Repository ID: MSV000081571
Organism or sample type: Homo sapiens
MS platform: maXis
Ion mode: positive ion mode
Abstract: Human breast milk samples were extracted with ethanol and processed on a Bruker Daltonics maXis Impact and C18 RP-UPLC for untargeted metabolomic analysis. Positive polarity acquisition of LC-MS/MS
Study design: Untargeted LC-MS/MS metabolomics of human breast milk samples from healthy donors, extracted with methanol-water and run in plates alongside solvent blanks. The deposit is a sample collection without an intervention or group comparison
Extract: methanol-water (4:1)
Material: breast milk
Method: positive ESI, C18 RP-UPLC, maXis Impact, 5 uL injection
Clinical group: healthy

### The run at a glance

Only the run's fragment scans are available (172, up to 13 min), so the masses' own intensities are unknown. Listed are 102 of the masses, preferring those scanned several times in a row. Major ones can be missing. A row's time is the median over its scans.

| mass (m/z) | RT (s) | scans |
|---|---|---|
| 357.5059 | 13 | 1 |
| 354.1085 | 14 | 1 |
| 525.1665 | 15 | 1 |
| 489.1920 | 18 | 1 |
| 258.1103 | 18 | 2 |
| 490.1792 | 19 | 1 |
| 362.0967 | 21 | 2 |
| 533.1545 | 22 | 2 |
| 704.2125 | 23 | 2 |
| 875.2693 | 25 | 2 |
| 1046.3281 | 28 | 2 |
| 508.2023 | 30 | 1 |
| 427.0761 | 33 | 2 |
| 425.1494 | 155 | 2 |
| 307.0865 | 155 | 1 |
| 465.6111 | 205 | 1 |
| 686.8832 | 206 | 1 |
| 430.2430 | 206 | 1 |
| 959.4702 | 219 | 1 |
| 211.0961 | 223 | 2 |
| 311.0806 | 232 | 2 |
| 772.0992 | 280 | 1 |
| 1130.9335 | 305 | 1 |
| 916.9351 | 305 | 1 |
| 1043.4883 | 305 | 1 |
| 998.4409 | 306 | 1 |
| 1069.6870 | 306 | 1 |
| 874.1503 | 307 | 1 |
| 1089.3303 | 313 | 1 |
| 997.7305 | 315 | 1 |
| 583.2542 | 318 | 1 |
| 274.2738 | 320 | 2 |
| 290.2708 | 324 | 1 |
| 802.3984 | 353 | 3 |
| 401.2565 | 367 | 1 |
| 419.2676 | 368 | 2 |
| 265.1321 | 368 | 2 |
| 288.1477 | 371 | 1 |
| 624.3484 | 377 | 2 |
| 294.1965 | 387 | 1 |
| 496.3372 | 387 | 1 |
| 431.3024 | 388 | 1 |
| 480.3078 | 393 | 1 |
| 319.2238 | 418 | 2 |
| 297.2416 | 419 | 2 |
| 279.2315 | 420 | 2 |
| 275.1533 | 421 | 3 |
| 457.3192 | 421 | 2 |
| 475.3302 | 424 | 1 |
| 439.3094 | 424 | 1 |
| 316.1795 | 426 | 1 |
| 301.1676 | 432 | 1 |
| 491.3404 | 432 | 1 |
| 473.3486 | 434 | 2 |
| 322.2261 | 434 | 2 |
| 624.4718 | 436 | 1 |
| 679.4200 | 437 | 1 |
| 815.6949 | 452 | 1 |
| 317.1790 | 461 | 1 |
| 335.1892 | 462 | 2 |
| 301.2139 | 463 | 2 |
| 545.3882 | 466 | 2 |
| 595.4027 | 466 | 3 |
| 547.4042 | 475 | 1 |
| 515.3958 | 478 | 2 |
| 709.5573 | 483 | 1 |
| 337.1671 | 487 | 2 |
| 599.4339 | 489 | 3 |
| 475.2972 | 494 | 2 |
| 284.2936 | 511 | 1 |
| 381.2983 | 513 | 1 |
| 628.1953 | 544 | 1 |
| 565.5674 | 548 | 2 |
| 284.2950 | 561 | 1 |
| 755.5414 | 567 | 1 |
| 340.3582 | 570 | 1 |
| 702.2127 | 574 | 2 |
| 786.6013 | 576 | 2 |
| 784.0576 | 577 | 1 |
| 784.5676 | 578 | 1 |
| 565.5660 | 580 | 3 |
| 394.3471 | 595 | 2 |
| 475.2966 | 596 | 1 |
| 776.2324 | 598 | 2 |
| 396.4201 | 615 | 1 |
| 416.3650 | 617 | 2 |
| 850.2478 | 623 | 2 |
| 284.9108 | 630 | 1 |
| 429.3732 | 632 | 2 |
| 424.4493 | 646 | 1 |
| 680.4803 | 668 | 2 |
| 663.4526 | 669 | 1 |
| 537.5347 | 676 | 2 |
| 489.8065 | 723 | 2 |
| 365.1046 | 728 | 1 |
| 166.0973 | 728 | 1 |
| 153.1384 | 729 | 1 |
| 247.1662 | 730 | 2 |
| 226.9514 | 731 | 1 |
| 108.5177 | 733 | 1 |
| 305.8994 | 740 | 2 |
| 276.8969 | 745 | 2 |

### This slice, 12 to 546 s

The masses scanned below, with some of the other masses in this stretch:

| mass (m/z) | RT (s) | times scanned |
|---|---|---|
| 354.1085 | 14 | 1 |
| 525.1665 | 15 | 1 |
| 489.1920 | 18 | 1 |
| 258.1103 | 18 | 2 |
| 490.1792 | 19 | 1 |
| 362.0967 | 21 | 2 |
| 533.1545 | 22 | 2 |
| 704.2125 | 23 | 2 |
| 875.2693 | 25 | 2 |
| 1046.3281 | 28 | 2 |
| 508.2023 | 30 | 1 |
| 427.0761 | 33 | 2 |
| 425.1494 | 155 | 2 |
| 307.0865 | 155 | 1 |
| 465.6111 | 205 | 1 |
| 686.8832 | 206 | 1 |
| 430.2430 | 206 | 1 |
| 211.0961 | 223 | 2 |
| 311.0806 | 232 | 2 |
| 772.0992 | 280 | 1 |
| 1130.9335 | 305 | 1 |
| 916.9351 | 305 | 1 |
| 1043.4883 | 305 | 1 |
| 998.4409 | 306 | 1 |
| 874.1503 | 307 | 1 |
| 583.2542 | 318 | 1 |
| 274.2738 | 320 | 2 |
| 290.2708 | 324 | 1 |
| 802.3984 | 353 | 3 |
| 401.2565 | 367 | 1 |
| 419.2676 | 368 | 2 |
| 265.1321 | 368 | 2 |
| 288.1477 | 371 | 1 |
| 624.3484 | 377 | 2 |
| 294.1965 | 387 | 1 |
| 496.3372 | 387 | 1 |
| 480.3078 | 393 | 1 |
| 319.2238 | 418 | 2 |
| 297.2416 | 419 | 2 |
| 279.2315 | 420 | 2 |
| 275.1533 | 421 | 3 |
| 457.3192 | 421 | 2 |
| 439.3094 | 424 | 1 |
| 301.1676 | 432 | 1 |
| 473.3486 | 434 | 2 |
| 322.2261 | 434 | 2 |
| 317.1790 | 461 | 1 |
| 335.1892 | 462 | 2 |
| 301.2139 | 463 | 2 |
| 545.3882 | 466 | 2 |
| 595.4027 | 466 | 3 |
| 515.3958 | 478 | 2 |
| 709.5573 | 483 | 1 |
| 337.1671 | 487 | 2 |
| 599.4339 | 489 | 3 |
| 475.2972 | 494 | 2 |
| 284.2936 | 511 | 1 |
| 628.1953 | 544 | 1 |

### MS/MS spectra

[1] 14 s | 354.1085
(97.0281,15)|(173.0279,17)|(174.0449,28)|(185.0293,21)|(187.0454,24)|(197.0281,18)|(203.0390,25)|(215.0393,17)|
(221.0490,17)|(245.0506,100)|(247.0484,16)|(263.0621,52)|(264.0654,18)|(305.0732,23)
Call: Formula candidates: C16H18F2N3O2S+ 0.86. If right, neutral C16H17F2N3O2S, [M+H]+. Assuming C16H18F2N3O2S+: peaks explained: 263.0621 C13H9F2N2O2+, 97.0281 C5H5O2+. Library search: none.

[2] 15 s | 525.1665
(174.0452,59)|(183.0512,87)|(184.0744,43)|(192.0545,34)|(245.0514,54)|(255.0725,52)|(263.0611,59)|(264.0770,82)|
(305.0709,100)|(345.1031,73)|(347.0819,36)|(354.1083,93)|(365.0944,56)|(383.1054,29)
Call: Losses from the precursor: C6H12O6 to 345.1031. No confident formula. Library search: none.

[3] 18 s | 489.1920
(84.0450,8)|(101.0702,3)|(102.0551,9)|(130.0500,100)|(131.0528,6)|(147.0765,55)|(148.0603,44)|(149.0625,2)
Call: Low-mass fragments fit 147.0765 C5H11N2O3+, 130.0500 C5H8NO3+, 102.0551 C4H8NO2+, 84.0450 C4H6NO+. No confident formula. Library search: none.

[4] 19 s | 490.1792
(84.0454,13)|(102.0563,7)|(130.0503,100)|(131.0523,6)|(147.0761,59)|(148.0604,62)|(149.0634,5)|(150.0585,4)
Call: Likely magnesium adduct ion: MgC17H30N4O11+. (p = 0.56)

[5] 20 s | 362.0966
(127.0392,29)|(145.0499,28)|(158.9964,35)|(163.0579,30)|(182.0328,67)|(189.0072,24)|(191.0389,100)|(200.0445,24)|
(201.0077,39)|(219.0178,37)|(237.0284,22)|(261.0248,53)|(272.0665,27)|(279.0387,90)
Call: Losses from the precursor: C6H10O5 to 200.0445, C6H12O6 to 182.0328. Low-mass fragments fit 127.0392 C6H7O3+. No confident formula. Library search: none.

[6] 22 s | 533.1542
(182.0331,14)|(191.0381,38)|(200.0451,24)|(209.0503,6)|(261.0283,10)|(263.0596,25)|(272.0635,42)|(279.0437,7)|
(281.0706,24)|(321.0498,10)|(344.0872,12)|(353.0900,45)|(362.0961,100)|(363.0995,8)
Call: Losses from the precursor: C6H12O6 to 353.0900. Formula candidates: C20H29N4O11S+ 0.14. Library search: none.

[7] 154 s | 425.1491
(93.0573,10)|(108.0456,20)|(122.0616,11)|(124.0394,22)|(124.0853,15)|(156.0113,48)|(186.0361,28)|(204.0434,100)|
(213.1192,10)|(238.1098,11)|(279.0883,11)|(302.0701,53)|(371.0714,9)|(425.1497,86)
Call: Tentative composition C18H25N4O6S+. (p = 0.72).
Peak formulas, by exact mass:
- m/z 124.0394 C6H6NO2+
- m/z 156.0113 C6H6NO2S+
- m/z 213.1192 C5H17N4O5+
- m/z 302.0701 C12H16NO6S+
- m/z 425.1497 C18H25N4O6S+ precursor
Ranked candidates for C18H24N4O6S [M+H]+:
- Cc1cc(C)nc(NS(=O)(=O)c2ccc(NC3OC(C)C(O)C(O)C3O)cc2)n1 (in silico) (15%)
- not listed (85%)

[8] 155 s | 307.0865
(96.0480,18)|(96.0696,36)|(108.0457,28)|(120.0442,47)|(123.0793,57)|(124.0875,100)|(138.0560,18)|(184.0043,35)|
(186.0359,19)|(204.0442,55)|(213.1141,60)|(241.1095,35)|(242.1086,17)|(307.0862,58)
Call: [M+H]+ of C13H14N4O3S; best candidate, uncertain: Cc1cc(C)nc(NS(=O)(=O)c2ccc(NC=O)cc2)n1. (p = 0.67). Class: Benzene and substituted derivatives.
Peak formulas, by exact mass:
- m/z 120.0442 C7H6NO+
- m/z 123.0793 C6H9N3+•
- m/z 124.0875 C6H10N3+
- m/z 184.0043 C5H4N4O2S+•
- m/z 204.0442 C6H10N3O3S+
- m/z 213.1141 C12H13N4+ (CH2O3S lost)
- m/z 241.1095 C13H13N4O+ (H2O2S lost)
- m/z 307.0862 C13H15N4O3S+ precursor
Ranked candidates for C13H14N4O3S [M+H]+:
- Cc1cc(C)nc(NS(=O)(=O)c2ccc(NC=O)cc2)n1 (67%)
- not listed (33%)

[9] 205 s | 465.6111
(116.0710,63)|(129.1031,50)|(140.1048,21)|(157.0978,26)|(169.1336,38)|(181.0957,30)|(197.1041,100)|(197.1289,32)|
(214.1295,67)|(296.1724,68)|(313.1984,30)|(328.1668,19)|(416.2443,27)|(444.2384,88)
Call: Low-mass fragments fit 169.1336 C9H17N2O+, 129.1031 C6H13N2O+, 116.0710 C5H10NO2+. No confident formula. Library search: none.

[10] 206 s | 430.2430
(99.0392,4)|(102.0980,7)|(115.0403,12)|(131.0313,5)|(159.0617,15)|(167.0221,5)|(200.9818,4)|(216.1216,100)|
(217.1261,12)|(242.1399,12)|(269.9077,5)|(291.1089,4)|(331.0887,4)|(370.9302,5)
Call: Tentative composition C21H36NO8+. A better scan would help confirm this.

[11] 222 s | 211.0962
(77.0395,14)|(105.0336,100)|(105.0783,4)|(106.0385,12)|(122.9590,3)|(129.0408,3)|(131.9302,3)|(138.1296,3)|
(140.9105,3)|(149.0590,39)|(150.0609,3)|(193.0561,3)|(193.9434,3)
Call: Likely 2-(2-Hydroxyethoxy)ethyl benzoate, O=C(OCCOCCO)c1ccccc1 (C11H14O4, [M+H]+). (p = 0.71). Class: Benzene and substituted derivatives. A better scan would help confirm this.
Peak formulas, by exact mass:
- m/z 77.0395 C6H5+ phenyl
- m/z 105.0336 C7H5O+ benzoyl
- m/z 149.0590 C9H9O2+ (*CCOC(=O)c1ccccc1)
Ranked candidates for C11H14O4 [M+H]+:
- 2-(2-Hydroxyethoxy)ethyl benzoate, O=C(OCCOCCO)c1ccccc1 (71%)
- not listed (29%)

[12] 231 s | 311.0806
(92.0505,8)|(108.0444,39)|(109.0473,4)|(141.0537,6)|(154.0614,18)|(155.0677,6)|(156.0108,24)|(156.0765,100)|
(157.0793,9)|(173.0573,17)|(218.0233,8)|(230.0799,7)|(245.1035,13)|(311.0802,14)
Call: Likely Sulfadimethoxine, COc1cc(NS(=O)(=O)c2ccc(N)cc2)nc(OC)n1 (C12H14N4O4S, [M+H]+). (p = 0.78). Class: Benzene and substituted derivatives.
Peak formulas, by exact mass:
- m/z 108.0444 C6H6NO+
- m/z 141.0537 C7H9O3+
- m/z 154.0614 C6H8N3O2+ (*Nc1cc(OC)nc(OC)n1)
- m/z 156.0108 C6H6NO2S+ (*S(=O)(=O)c1ccc(N)cc1)
- m/z 156.0765 C6H10N3O2+ (*Nc1cc(OC)nc(OC)n1)
- m/z 218.0233 C6H8N3O4S+ (*S(=O)(=O)Nc1cc(OC)nc(OC)n1)
- m/z 245.1035 C12H13N4O2+ (H2O2S lost)
- m/z 311.0802 C12H15N4O4S+ precursor
Ranked candidates for C12H14N4O4S [M+H]+:
- Sulfadimethoxine, COc1cc(NS(=O)(=O)c2ccc(N)cc2)nc(OC)n1 (78%)
- sulphamoprine, COc1cc(OC)nc(NS(=O)(=O)c2ccc(N)cc2)n1 (9%)
- Sulfadoxine, COc1ncnc(NS(=O)(=O)c2ccc(N)cc2)c1OC (5%)
- not listed (8%)

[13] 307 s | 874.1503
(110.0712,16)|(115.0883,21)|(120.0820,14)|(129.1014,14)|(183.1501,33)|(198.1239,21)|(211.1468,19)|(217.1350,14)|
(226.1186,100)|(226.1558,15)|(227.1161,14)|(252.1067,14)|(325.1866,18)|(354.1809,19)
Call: Low-mass fragments fit 110.0712 C5H8N3+. Commonly read as 110.0712 (histidine immonium), though other structures fit. No confident formula. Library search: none.

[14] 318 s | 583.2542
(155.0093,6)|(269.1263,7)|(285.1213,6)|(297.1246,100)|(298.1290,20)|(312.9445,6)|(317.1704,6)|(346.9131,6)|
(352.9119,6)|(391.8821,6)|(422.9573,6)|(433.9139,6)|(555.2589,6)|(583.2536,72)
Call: C33H35N4O6+; most likely C33H34N4O6 as [M+H]+. No structure assigned. (p = 0.84).
Peak formulas, by exact mass:
- m/z 155.0093 C5H3N2O4+
- m/z 297.1246 C17H17N2O3+
- m/z 317.1704 C14H25N2O6+
- m/z 555.2589 C32H35N4O5+ (CO lost)
- m/z 583.2536 C33H35N4O6+ precursor

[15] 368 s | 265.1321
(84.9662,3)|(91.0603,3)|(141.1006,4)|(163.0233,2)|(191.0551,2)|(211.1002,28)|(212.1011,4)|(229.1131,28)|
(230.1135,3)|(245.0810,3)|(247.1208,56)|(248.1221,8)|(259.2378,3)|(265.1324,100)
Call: Tentative composition C17H17N2O+. A better scan would help confirm this.

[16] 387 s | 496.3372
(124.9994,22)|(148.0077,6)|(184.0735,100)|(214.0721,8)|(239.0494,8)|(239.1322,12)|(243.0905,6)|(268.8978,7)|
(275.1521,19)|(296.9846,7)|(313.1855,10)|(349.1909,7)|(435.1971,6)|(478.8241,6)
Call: Composition C24H51NO7P+; not identified further. A better scan would help confirm this. (p = 0.97).
Peak formulas, by exact mass:
- m/z 124.9994 C2H6O4P+
- m/z 184.0735 C5H15NO4P+

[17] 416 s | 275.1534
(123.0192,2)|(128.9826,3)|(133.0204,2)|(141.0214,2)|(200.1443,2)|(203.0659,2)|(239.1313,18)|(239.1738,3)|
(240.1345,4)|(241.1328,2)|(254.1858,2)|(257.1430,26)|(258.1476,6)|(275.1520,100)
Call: Losses from the precursor: H2O to 257.1430, 2 H2O to 239.1313. No confident formula. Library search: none.

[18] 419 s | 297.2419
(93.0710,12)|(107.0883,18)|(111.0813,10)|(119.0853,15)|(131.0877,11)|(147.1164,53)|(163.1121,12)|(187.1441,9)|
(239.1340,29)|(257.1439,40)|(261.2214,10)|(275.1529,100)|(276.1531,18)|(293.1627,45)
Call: Tentative composition C18H33O3+. Much of the strong signal is not assigned to this ion.

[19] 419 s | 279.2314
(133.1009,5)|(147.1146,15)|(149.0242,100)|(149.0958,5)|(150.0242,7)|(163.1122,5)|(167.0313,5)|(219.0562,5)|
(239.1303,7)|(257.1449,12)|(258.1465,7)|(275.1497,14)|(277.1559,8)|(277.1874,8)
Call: Tentative composition C18H31O2+. A better scan would help confirm this. Much of the strong signal is not assigned to this ion.

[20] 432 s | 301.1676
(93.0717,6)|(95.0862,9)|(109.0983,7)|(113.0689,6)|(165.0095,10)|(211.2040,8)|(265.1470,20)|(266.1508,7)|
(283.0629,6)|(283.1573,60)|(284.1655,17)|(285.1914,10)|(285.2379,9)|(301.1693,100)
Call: Losses from the precursor: H2O to 283.1573, 2 H2O to 265.1470. Low-mass fragments fit 95.0862 C7H11+. No confident formula. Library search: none.

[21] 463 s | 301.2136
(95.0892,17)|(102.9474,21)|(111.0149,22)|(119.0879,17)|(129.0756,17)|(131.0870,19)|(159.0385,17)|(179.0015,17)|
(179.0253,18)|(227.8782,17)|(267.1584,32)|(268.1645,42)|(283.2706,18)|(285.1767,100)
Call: Tentative composition C18H30NaO2+. A better scan would help confirm this. Much of the strong signal is not assigned to this ion.

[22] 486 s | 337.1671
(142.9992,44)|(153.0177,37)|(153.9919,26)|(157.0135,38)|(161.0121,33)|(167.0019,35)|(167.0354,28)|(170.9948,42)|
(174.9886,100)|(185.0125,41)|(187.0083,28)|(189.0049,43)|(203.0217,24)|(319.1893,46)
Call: Reads as metal adduct ion. (p = 0.71)

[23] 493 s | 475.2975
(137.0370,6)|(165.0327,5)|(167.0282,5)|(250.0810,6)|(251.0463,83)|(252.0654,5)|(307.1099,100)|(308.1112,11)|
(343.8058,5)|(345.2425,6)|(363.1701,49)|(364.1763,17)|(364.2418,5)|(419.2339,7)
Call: C28H44O4P+; most likely C28H43O4P as [M+H]+. No structure assigned. (p = 0.87). Class: Organic phosphoric acids and derivatives.
Peak formulas, by exact mass:
- m/z 137.0370 C4H10O3P+
- m/z 251.0463 C12H12O4P+
- m/z 307.1099 C16H20O4P+
- m/z 363.1701 C20H28O4P+
- m/z 419.2339 C24H36O4P+ (C4H8 lost)

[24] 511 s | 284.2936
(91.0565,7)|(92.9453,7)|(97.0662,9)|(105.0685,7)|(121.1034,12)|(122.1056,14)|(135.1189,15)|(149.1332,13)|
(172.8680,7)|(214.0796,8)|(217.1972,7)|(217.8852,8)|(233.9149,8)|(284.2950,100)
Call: Tentative composition C18H38NO+. A better scan would help confirm this.

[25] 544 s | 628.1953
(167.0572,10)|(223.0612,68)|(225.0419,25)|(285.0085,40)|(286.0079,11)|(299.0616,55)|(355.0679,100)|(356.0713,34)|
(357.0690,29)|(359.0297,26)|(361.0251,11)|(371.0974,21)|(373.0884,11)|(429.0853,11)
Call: Reads as siloxane background ion. (p = 0.95)

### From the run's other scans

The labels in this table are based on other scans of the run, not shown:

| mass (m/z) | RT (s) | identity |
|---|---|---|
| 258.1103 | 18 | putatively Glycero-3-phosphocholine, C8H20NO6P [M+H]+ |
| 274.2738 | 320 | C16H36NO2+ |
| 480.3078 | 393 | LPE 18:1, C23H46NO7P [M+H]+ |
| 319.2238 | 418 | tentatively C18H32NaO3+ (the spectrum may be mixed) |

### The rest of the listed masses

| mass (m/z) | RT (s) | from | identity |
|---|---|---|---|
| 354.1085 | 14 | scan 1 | unassigned |
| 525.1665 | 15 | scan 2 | unassigned |
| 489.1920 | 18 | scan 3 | unassigned |
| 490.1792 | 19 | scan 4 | probably a magnesium adduct ion |
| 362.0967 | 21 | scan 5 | unassigned |
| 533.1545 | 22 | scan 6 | unassigned |
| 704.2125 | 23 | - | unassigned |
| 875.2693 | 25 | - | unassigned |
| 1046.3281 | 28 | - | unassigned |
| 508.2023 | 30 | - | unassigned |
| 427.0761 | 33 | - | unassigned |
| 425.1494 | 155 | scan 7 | tentatively C18H25N4O6S+ |
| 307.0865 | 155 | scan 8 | tentatively Cc1cc(C)nc(NS(=O)(=O)c2ccc(NC=O)cc2)n1, C13H14N4O3S [M+H]+ |
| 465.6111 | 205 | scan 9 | unassigned |
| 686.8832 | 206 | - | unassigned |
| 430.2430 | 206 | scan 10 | tentatively C21H36NO8+ |
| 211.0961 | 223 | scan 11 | likely 2-(2-Hydroxyethoxy)ethyl benzoate, C11H14O4 [M+H]+, usually a lab contaminant |
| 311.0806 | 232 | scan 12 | likely Sulfadimethoxine, C12H14N4O4S [M+H]+, often an added standard |
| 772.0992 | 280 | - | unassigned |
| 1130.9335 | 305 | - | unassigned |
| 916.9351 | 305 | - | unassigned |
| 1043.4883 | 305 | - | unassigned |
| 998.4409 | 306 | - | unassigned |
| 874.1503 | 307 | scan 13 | unassigned |
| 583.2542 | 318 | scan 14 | probably C33H34N4O6 [M+H]+ |
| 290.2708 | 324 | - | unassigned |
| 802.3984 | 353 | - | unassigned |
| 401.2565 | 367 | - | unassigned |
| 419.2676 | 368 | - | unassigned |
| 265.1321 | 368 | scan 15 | tentatively C17H17N2O+ |
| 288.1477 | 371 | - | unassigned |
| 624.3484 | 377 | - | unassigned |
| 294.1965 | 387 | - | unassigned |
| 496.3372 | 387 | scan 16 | probably C24H51NO7P+ |
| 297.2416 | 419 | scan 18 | tentatively C18H33O3+ (the spectrum may be mixed) |
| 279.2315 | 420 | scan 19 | tentatively C18H31O2+ (the spectrum may be mixed) |
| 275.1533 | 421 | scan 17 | unassigned |
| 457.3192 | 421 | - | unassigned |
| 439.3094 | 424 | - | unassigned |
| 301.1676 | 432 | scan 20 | unassigned |
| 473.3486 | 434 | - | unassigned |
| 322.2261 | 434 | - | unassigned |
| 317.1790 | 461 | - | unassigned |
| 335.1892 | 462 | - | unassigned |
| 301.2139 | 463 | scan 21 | tentatively C18H30NaO2+ (the spectrum may be mixed) |
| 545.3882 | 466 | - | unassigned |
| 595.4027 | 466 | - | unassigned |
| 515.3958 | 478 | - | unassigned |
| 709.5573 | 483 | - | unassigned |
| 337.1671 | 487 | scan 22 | probably a metal adduct ion |
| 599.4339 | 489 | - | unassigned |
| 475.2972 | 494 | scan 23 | probably C28H43O4P [M+H]+ |
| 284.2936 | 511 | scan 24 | tentatively C18H38NO+ |
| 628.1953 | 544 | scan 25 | probably a siloxane background ion |